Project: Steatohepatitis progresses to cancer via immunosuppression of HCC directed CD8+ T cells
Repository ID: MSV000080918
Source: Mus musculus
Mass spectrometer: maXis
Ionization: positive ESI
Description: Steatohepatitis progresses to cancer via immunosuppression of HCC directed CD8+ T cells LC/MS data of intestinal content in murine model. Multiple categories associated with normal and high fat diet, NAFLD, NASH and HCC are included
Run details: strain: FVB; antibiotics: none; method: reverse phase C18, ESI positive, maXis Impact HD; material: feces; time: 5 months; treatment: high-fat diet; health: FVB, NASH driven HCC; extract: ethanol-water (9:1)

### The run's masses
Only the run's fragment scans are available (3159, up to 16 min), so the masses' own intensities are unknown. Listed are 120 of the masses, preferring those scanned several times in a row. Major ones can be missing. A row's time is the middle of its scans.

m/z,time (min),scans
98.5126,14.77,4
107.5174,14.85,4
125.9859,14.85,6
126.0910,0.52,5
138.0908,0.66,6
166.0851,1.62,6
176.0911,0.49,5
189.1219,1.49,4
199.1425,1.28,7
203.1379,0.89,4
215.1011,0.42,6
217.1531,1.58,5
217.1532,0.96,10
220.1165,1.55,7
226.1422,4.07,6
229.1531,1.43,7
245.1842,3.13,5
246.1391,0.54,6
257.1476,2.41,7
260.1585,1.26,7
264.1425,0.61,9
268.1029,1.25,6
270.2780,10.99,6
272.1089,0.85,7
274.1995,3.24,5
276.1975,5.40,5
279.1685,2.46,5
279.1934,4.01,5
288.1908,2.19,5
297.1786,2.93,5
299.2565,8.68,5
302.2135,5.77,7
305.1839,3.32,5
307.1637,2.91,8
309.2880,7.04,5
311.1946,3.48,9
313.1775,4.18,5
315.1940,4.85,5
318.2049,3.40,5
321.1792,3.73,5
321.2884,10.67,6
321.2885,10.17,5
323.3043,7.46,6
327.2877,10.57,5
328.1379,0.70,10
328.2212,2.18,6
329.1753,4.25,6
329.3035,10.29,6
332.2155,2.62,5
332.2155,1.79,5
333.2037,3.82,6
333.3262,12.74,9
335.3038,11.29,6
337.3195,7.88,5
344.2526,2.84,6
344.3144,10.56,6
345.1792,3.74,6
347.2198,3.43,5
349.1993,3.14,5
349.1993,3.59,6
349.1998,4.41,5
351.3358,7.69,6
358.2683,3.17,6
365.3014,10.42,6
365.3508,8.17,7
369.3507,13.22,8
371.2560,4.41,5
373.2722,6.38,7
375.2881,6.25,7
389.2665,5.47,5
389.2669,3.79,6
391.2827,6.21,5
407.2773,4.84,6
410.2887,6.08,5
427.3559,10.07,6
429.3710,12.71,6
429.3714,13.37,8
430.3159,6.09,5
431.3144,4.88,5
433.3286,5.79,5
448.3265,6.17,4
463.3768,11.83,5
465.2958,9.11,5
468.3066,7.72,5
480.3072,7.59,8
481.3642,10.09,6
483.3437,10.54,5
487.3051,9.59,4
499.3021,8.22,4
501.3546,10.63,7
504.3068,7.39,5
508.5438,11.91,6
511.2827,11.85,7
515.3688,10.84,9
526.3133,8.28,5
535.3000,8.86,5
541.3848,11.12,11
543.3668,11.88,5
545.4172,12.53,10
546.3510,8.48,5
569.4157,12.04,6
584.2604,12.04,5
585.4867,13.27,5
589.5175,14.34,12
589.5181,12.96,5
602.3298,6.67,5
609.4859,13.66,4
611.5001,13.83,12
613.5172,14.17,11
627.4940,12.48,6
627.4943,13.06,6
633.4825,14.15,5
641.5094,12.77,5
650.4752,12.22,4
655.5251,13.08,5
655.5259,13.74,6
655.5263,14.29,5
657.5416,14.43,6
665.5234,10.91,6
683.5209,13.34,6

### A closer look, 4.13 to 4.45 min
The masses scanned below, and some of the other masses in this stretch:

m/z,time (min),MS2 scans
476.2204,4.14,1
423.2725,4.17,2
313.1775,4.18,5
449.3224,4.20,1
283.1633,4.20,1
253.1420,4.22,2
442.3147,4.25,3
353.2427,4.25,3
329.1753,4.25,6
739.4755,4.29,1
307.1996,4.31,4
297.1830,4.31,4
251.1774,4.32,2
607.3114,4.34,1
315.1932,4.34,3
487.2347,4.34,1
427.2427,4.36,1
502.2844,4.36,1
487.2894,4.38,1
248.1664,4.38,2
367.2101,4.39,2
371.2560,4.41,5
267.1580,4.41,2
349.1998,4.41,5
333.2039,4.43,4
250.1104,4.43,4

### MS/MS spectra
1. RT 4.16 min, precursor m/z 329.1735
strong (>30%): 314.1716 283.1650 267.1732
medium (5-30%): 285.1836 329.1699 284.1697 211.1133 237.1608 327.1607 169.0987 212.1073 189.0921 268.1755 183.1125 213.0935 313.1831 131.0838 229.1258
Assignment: Ion formula C20H25O4+; adduct and structure open. This scan alone may not settle the call. Much of the strong signal is not assigned to this ion.

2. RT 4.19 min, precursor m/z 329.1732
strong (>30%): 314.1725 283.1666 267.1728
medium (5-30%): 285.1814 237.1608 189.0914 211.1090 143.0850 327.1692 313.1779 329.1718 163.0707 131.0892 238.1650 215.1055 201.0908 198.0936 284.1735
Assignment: Ion formula C20H25O4+; adduct and structure open.
Assigned peaks:
143.0850 C11H11+ (C9H14O4 lost)
189.0914 C12H13O2+ (C8H12O2 lost)
201.0908 C13H13O2+ (C7H12O2 lost)
215.1055 C14H15O2+ (C6H10O2 lost)
237.1608 C18H21+ (C2H4O4 lost)
267.1728 C19H23O+ (CH2O3 lost)
283.1666 C19H23O2+ (CH2O2 lost)
285.1814 C19H25O2+ (CO2 lost)

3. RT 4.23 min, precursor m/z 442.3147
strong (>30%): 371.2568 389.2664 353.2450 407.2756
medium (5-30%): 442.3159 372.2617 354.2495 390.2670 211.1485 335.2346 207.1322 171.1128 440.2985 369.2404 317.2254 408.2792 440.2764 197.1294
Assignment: [M+NH4]+ of C24H40O6; best candidate, uncertain: CC(CCC(=O)O)C1CCC2C3C(O)C(O)C4CC(O)CCC4(C)C3CC(O)C12C.
Structure candidates for C24H40O6 [M+NH4]+, most likely first:
CC(CCC(=O)O)C1CCC2C3C(O)C(O)C4CC(O)CCC4(C)C3CC(O)C12C (0.63)
CC(CCC(=O)O)C1CCC2C3C(O)CC4(O)CC(O)CCC4(C)C3CC(O)C12C (0.04)
2b-Hydroxycholate, CC(CCC(=O)O)C1CCC2C3C(O)CC4CC(O)C(O)CC4(C)C3CC(O)C12C (0.03)
other (0.30)
Assigned peaks:
211.1485 C16H19+
353.2450 C24H33O2+
371.2568 C24H35O3+
389.2664 C24H37O4+ (2 H2O + NH3 lost)
407.2756 C24H39O5+ (H2O + NH3 lost)
442.3159 precursor

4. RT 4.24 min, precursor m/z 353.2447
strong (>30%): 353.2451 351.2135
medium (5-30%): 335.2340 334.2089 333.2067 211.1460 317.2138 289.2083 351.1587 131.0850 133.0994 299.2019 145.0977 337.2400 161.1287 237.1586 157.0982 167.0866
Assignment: Tentative composition C24H33O2+. This scan alone may not settle the call.

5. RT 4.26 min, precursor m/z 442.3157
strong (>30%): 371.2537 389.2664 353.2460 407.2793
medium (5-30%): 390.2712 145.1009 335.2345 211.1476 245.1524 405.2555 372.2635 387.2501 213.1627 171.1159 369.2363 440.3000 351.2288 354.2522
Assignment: Ion C24H44NO6+, likely [M+NH4]+ of C24H40O6; structure open.
Structure candidates for C24H40O6 [M+NH4]+, most likely first:
CC(CCC(=O)O)C1CCC2C3C(O)CC4CCC(O)C(O)C4(C)C3CC(O)C12C (0.14)
CC(CCC(=O)O)C1CCC2C3C(O)C(O)C4CC(O)CCC4(C)C3CC(O)C12C (0.08)
CC(CCC(=O)O)C1CCC2C3C(O)CC4C(O)CC(O)CC4(C)C3CC(O)C12C (0.07)
CC(CCC(=O)O)C1CCC2C3C(O)CC4(O)CC(O)CCC4(C)C3CC(O)C12C (0.05)
other (0.66)
Assigned peaks:
145.1009 C11H13+
171.1159 C13H15+
211.1476 C16H19+
213.1627 C16H21+
353.2460 C24H33O2+
371.2537 C24H35O3+
389.2664 C24H37O4+ (2 H2O + NH3 lost)
407.2793 C24H39O5+ (H2O + NH3 lost)

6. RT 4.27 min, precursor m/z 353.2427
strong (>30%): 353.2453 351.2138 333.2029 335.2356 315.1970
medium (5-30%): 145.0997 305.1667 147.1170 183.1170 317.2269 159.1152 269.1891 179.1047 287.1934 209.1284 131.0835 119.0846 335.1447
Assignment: Tentative composition C24H33O2+. This scan alone may not settle the call. Much of the strong signal is not assigned to this ion.

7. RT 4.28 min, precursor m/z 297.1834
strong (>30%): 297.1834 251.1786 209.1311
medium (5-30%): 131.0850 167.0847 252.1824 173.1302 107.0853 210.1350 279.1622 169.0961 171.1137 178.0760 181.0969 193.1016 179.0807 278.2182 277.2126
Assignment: Ion C20H25O2+, likely [M+H]+ of C20H24O2; structure open.
Assigned peaks:
107.0853 C8H11+ (C12H14O2 lost)
131.0850 C10H11+ (C10H14O2 lost)
167.0847 C13H11+ (C7H14O2 lost)
193.1016 C15H13+ (C5H12O2 lost)
209.1311 C16H17+ (C4H8O2 lost)
251.1786 C19H23+ (CH2O2 lost)
297.1834 precursor

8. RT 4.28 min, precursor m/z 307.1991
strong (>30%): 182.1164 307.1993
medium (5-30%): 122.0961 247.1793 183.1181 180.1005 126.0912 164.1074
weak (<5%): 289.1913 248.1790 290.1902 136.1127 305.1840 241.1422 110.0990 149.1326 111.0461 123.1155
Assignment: Tentative composition C17H27N2O3+.
Assigned peaks:
122.0961 C8H12N+ (C9H15NO3 lost)
126.0912 C7H12NO+ (C10H15NO2 lost)
164.1074 C10H14NO+ (C7H13NO2 lost)
180.1005 C10H14NO2+ (C7H13NO lost)
182.1164 C10H16NO2+ (C7H11NO lost)
247.1793 C15H23N2O+ (C2H4O2 lost)
289.1913 C17H25N2O2+ (H2O lost)
307.1993 precursor

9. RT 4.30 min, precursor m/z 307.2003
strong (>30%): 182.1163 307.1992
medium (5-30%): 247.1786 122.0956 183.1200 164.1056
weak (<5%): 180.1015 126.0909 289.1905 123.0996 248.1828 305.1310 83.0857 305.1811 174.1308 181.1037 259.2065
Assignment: Tentative composition C17H27N2O3+.
Assigned peaks:
122.0956 C8H12N+ (C9H15NO3 lost)
126.0909 C7H12NO+ (C10H15NO2 lost)
164.1056 C10H14NO+ (C7H13NO2 lost)
180.1015 C10H14NO2+ (C7H13NO lost)
182.1163 C10H16NO2+ (C7H11NO lost)
247.1786 C15H23N2O+ (C2H4O2 lost)
307.1992 precursor

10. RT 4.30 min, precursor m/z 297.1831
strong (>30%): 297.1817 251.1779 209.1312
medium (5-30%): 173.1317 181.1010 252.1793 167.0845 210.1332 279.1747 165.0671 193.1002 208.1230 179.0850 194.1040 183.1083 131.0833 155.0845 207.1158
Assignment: [M+H]+ of C20H24O2; a weak lead is CC(C)c1ccc2c(c1)CCC1C3=C(CCC21C)C(=O)OC3 or something close to it.
Structure candidates for C20H24O2 [M+H]+, most likely first:
CC(C)c1ccc2c(c1)CCC1C3=C(CCC21C)C(=O)OC3 (0.44)
other (0.56)
Assigned peaks:
155.0845 C12H11+ (C8H14O2 lost)
167.0845 C13H11+ (C7H14O2 lost)
173.1317 C13H17+ (C7H8O2 lost)
179.0850 C14H11+ (C6H14O2 lost)
181.1010 C14H13+ (C6H12O2 lost)
193.1002 C15H13+ (C5H12O2 lost)
207.1158 C16H15+ (C4H10O2 lost)
209.1312 C16H17+ (C4H8O2 lost)
251.1779 C19H23+ (CH2O2 lost)
279.1747 C20H23O+ (H2O lost)
297.1817 precursor

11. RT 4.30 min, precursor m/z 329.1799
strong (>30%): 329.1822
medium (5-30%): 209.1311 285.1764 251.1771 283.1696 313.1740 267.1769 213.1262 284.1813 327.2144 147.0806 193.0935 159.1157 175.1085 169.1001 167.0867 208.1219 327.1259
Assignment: No formula scored well. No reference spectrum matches.

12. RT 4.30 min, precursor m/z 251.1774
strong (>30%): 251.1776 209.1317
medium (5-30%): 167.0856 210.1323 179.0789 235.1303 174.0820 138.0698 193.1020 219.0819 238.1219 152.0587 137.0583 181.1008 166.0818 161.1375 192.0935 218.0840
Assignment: Ion formula C19H23+; adduct and structure open. Possibly formed in the source.

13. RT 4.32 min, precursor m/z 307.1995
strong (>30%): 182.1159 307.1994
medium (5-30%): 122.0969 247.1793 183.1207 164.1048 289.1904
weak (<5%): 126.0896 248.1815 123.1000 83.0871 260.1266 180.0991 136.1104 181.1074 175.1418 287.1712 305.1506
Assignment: Tentative composition C17H27N2O3+.
Assigned peaks:
122.0969 C8H12N+ (C9H15NO3 lost)
126.0896 C7H12NO+ (C10H15NO2 lost)
182.1159 C10H16NO2+ (C7H11NO lost)
247.1793 C15H23N2O+ (C2H4O2 lost)
289.1904 C17H25N2O2+ (H2O lost)
307.1994 precursor

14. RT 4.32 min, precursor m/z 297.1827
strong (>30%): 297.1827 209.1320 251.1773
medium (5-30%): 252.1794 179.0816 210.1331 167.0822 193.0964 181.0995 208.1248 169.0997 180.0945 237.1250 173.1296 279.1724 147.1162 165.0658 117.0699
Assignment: [M+H]+ of C20H24O2; a weak lead is CC(C)c1ccc2c(c1)CCC1C3=C(CCC21C)C(=O)OC3 or something close to it.
Structure candidates for C20H24O2 [M+H]+, most likely first:
CC(C)c1ccc2c(c1)CCC1C3=C(CCC21C)C(=O)OC3 (0.44)
other (0.56)
Assigned peaks:
117.0699 C9H9+ (C11H16O2 lost)
147.1162 C11H15+ (C9H10O2 lost)
169.0997 C13H13+ (C7H12O2 lost)
181.0995 C14H13+ (C6H12O2 lost)
209.1320 C16H17+ (C4H8O2 lost)
237.1250 C17H17O+ (C3H8O lost)
251.1773 C19H23+ (CH2O2 lost)
279.1724 C20H23O+ (H2O lost)
297.1827 precursor

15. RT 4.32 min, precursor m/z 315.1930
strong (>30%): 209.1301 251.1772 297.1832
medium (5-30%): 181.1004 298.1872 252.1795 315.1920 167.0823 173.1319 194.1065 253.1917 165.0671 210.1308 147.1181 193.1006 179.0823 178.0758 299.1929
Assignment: Ion formula C20H27O3+; adduct and structure open. This scan alone may not settle the call.
Structure candidates, most likely first:
CC(C)(O)c1ccc2c(c1)C(O)CC1C(C)(C(=O)O)CCCC21C as [M+H-H2O]+ (0.18)
15-Hydroxy-6-en-dehydroabietic acid, CC(C)(O)c1ccc2c(c1)C=CC1C(C)(C(=O)O)CCCC21C as [M+H]+ (0.04)
other (0.78)
Assigned peaks:
173.1319 C13H17+ (C7H10O3 lost)
181.1004 C14H13+ (C6H14O3 lost)
209.1301 C16H17+ (C4H10O3 lost)
251.1772 C19H23+ (CH2O2 + H2O lost)
297.1832 C20H25O2+ (H2O lost)
315.1920 precursor

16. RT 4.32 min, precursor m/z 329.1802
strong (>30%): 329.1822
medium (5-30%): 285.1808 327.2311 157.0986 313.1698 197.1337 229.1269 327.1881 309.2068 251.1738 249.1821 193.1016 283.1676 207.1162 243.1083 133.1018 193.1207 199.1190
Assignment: Tentative composition C17H26N2NaO3+. Another ion of the same compound would help confirm this.

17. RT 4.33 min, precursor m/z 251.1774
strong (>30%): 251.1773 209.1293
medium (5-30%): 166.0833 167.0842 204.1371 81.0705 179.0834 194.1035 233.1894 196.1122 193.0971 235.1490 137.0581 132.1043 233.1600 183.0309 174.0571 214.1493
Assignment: Ion formula C19H23+; adduct and structure open. Possibly formed in the source.

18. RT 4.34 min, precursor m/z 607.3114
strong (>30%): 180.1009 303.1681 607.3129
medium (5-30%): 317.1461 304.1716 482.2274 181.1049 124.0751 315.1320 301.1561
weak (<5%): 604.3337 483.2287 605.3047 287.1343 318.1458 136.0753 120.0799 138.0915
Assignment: Ion C33H43N4O7+, likely [M+H]+ of C33H42N4O7; structure open.
Assigned peaks:
124.0751 C7H10NO+
180.1009 C10H14NO2+
303.1681 C17H23N2O3+
315.1320 C17H19N2O4+
607.3129 precursor

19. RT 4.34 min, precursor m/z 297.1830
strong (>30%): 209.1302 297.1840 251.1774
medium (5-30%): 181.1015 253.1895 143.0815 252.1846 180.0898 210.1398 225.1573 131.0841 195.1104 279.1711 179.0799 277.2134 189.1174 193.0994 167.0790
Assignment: Ion formula C20H25O2+; adduct and structure open.
Assigned peaks:
131.0841 C10H11+ (C10H14O2 lost)
181.1015 C14H13+ (C6H12O2 lost)
193.0994 C15H13+ (C5H12O2 lost)
209.1302 C16H17+ (C4H8O2 lost)
251.1774 C19H23+ (CH2O2 lost)
279.1711 C20H23O+ (H2O lost)
297.1840 precursor

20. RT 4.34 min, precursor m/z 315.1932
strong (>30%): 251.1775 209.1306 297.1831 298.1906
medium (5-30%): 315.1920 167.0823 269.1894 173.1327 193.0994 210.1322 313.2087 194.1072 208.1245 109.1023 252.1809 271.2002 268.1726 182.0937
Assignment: Ion C20H27O3+, likely [M+H]+ of C20H26O3; structure open.
Assigned peaks:
173.1327 C13H17+ (C7H10O3 lost)
209.1306 C16H17+ (C4H10O3 lost)
251.1775 C19H23+ (CH2O2 + H2O lost)
269.1894 C19H25O+ (CH2O2 lost)
297.1831 C20H25O2+ (H2O lost)
315.1920 precursor

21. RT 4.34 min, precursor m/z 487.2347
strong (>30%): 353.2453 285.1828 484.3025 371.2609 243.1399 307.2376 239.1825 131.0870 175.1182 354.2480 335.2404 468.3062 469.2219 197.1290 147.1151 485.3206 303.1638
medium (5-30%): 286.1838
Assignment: Tentative composition C24H39O8S+.

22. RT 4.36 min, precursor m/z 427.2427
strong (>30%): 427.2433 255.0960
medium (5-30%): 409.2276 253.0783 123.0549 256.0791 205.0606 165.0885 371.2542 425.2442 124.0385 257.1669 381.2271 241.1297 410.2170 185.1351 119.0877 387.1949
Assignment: Ion C24H36NaO5+, likely [M+Na]+ of C24H36O5; structure open. Another ion of the same compound would help confirm this.
Assigned peaks:
165.0885 C8H14NaO2+
255.0960 C14H16NaO3+ (C10H20O2 lost)
427.2433 precursor

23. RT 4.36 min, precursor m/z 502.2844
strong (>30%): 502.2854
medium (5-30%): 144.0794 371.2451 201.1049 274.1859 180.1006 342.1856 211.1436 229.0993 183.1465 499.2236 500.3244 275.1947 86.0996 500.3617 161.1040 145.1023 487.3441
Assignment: Tentative composition C26H40N5O3S+. This scan alone may not settle the call.
Assigned peaks:
144.0794 C10H10N+
180.1006 C10H14NO2+
201.1049 C9H17N2OS+
211.1436 C11H19N2O2+
274.1859 C11H24N5O3+
502.2854 precursor

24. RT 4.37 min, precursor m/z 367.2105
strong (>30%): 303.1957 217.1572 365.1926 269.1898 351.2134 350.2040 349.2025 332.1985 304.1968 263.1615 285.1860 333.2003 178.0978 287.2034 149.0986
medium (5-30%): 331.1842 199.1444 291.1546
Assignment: Ion C20H31O6+, likely [M+H]+ of C20H30O6; structure open.

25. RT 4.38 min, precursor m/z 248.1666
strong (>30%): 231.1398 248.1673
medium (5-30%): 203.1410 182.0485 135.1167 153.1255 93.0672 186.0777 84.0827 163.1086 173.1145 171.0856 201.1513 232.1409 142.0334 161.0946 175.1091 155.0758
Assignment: Tentative composition C12H26NO2S+. This scan alone may not settle the call.
Assigned peaks:
135.1167 C10H15+
153.1255 C10H17O+
231.1398 C12H23O2S+ (NH3 lost)
248.1673 precursor

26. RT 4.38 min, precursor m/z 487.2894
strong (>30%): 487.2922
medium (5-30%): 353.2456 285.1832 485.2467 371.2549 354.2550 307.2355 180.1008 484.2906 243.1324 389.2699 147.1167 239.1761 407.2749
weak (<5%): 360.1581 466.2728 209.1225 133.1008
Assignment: Fragments with one fitting formula: 147.1167 C11H15+, 133.1008 C10H13+. No formula scored well. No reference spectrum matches.

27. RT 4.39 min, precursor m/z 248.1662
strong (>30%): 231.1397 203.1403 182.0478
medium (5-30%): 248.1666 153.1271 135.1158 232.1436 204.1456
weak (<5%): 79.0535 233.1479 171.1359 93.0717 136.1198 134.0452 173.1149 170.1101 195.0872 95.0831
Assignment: Tentative composition C12H26NO2S+. This scan alone may not settle the call.
Assigned peaks:
79.0535 C6H7+
135.1158 C10H15+
153.1271 C10H17O+
171.1359 C10H19O2+ (C2H7NS lost)
231.1397 C12H23O2S+ (NH3 lost)
248.1666 precursor

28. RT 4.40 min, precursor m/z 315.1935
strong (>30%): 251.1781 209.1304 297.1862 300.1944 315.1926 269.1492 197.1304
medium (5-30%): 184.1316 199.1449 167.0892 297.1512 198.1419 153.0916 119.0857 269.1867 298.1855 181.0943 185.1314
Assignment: Ion C20H27O3+, likely [M+H]+ of C20H26O3; structure open.
Assigned peaks:
119.0857 C9H11+ (C11H16O3 lost)
153.0916 C9H13O2+ (C11H14O lost)
185.1314 C14H17+ (C6H10O3 lost)
197.1304 C15H17+ (C5H10O3 lost)
209.1304 C16H17+ (C4H10O3 lost)
251.1781 C19H23+ (CH2O2 + H2O lost)
269.1867 C19H25O+ (CH2O2 lost)
297.1862 C20H25O2+ (H2O lost)
315.1926 precursor

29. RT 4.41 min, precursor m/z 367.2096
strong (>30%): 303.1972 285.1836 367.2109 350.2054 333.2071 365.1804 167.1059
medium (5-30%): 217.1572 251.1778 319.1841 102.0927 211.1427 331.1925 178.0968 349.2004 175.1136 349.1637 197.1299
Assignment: Ion C20H31O6+, likely [M+H]+ of C20H30O6; structure open.

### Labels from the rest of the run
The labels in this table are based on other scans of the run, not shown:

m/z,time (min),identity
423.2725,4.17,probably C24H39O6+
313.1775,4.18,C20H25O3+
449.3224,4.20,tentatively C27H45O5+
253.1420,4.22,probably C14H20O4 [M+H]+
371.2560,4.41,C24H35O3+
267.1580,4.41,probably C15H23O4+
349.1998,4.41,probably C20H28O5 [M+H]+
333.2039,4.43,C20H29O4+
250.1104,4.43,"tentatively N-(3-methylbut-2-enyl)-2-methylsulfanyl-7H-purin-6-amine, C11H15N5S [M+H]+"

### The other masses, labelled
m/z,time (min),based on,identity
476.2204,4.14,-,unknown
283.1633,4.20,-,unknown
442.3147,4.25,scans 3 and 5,"tentatively CC(CCC(=O)O)C1CCC2C3C(O)C(O)C4CC(O)CCC4(C)C3CC(O)C12C, C24H40O6 [M+NH4]+"
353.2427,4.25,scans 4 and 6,tentatively C24H33O2+
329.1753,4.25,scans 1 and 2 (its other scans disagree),probably C20H25O4+ (the spectrum may be mixed)
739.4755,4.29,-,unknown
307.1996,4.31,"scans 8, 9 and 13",tentatively C17H27N2O3+
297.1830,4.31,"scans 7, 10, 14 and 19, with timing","tentatively CC(C)c1ccc2c(c1)CCC1C3=C(CCC21C)C(=O)OC3 or an isomer, C20H24O2 [M+H]+, though it may just be [M+H-H2O]+ of the molecule that gives 315.1932 (C20H26O3)"
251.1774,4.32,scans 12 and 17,probably C19H23+
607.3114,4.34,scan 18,probably C33H42N4O7 [M+H]+
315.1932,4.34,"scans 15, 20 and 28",probably C20H26O3 [M+H]+
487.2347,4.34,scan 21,tentatively C24H39O8S+
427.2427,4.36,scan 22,probably C24H36O5 [M+Na]+
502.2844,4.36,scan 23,tentatively C26H40N5O3S+
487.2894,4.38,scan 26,unknown
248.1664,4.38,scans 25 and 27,tentatively C12H26NO2S+
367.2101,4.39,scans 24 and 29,probably C20H30O6 [M+H]+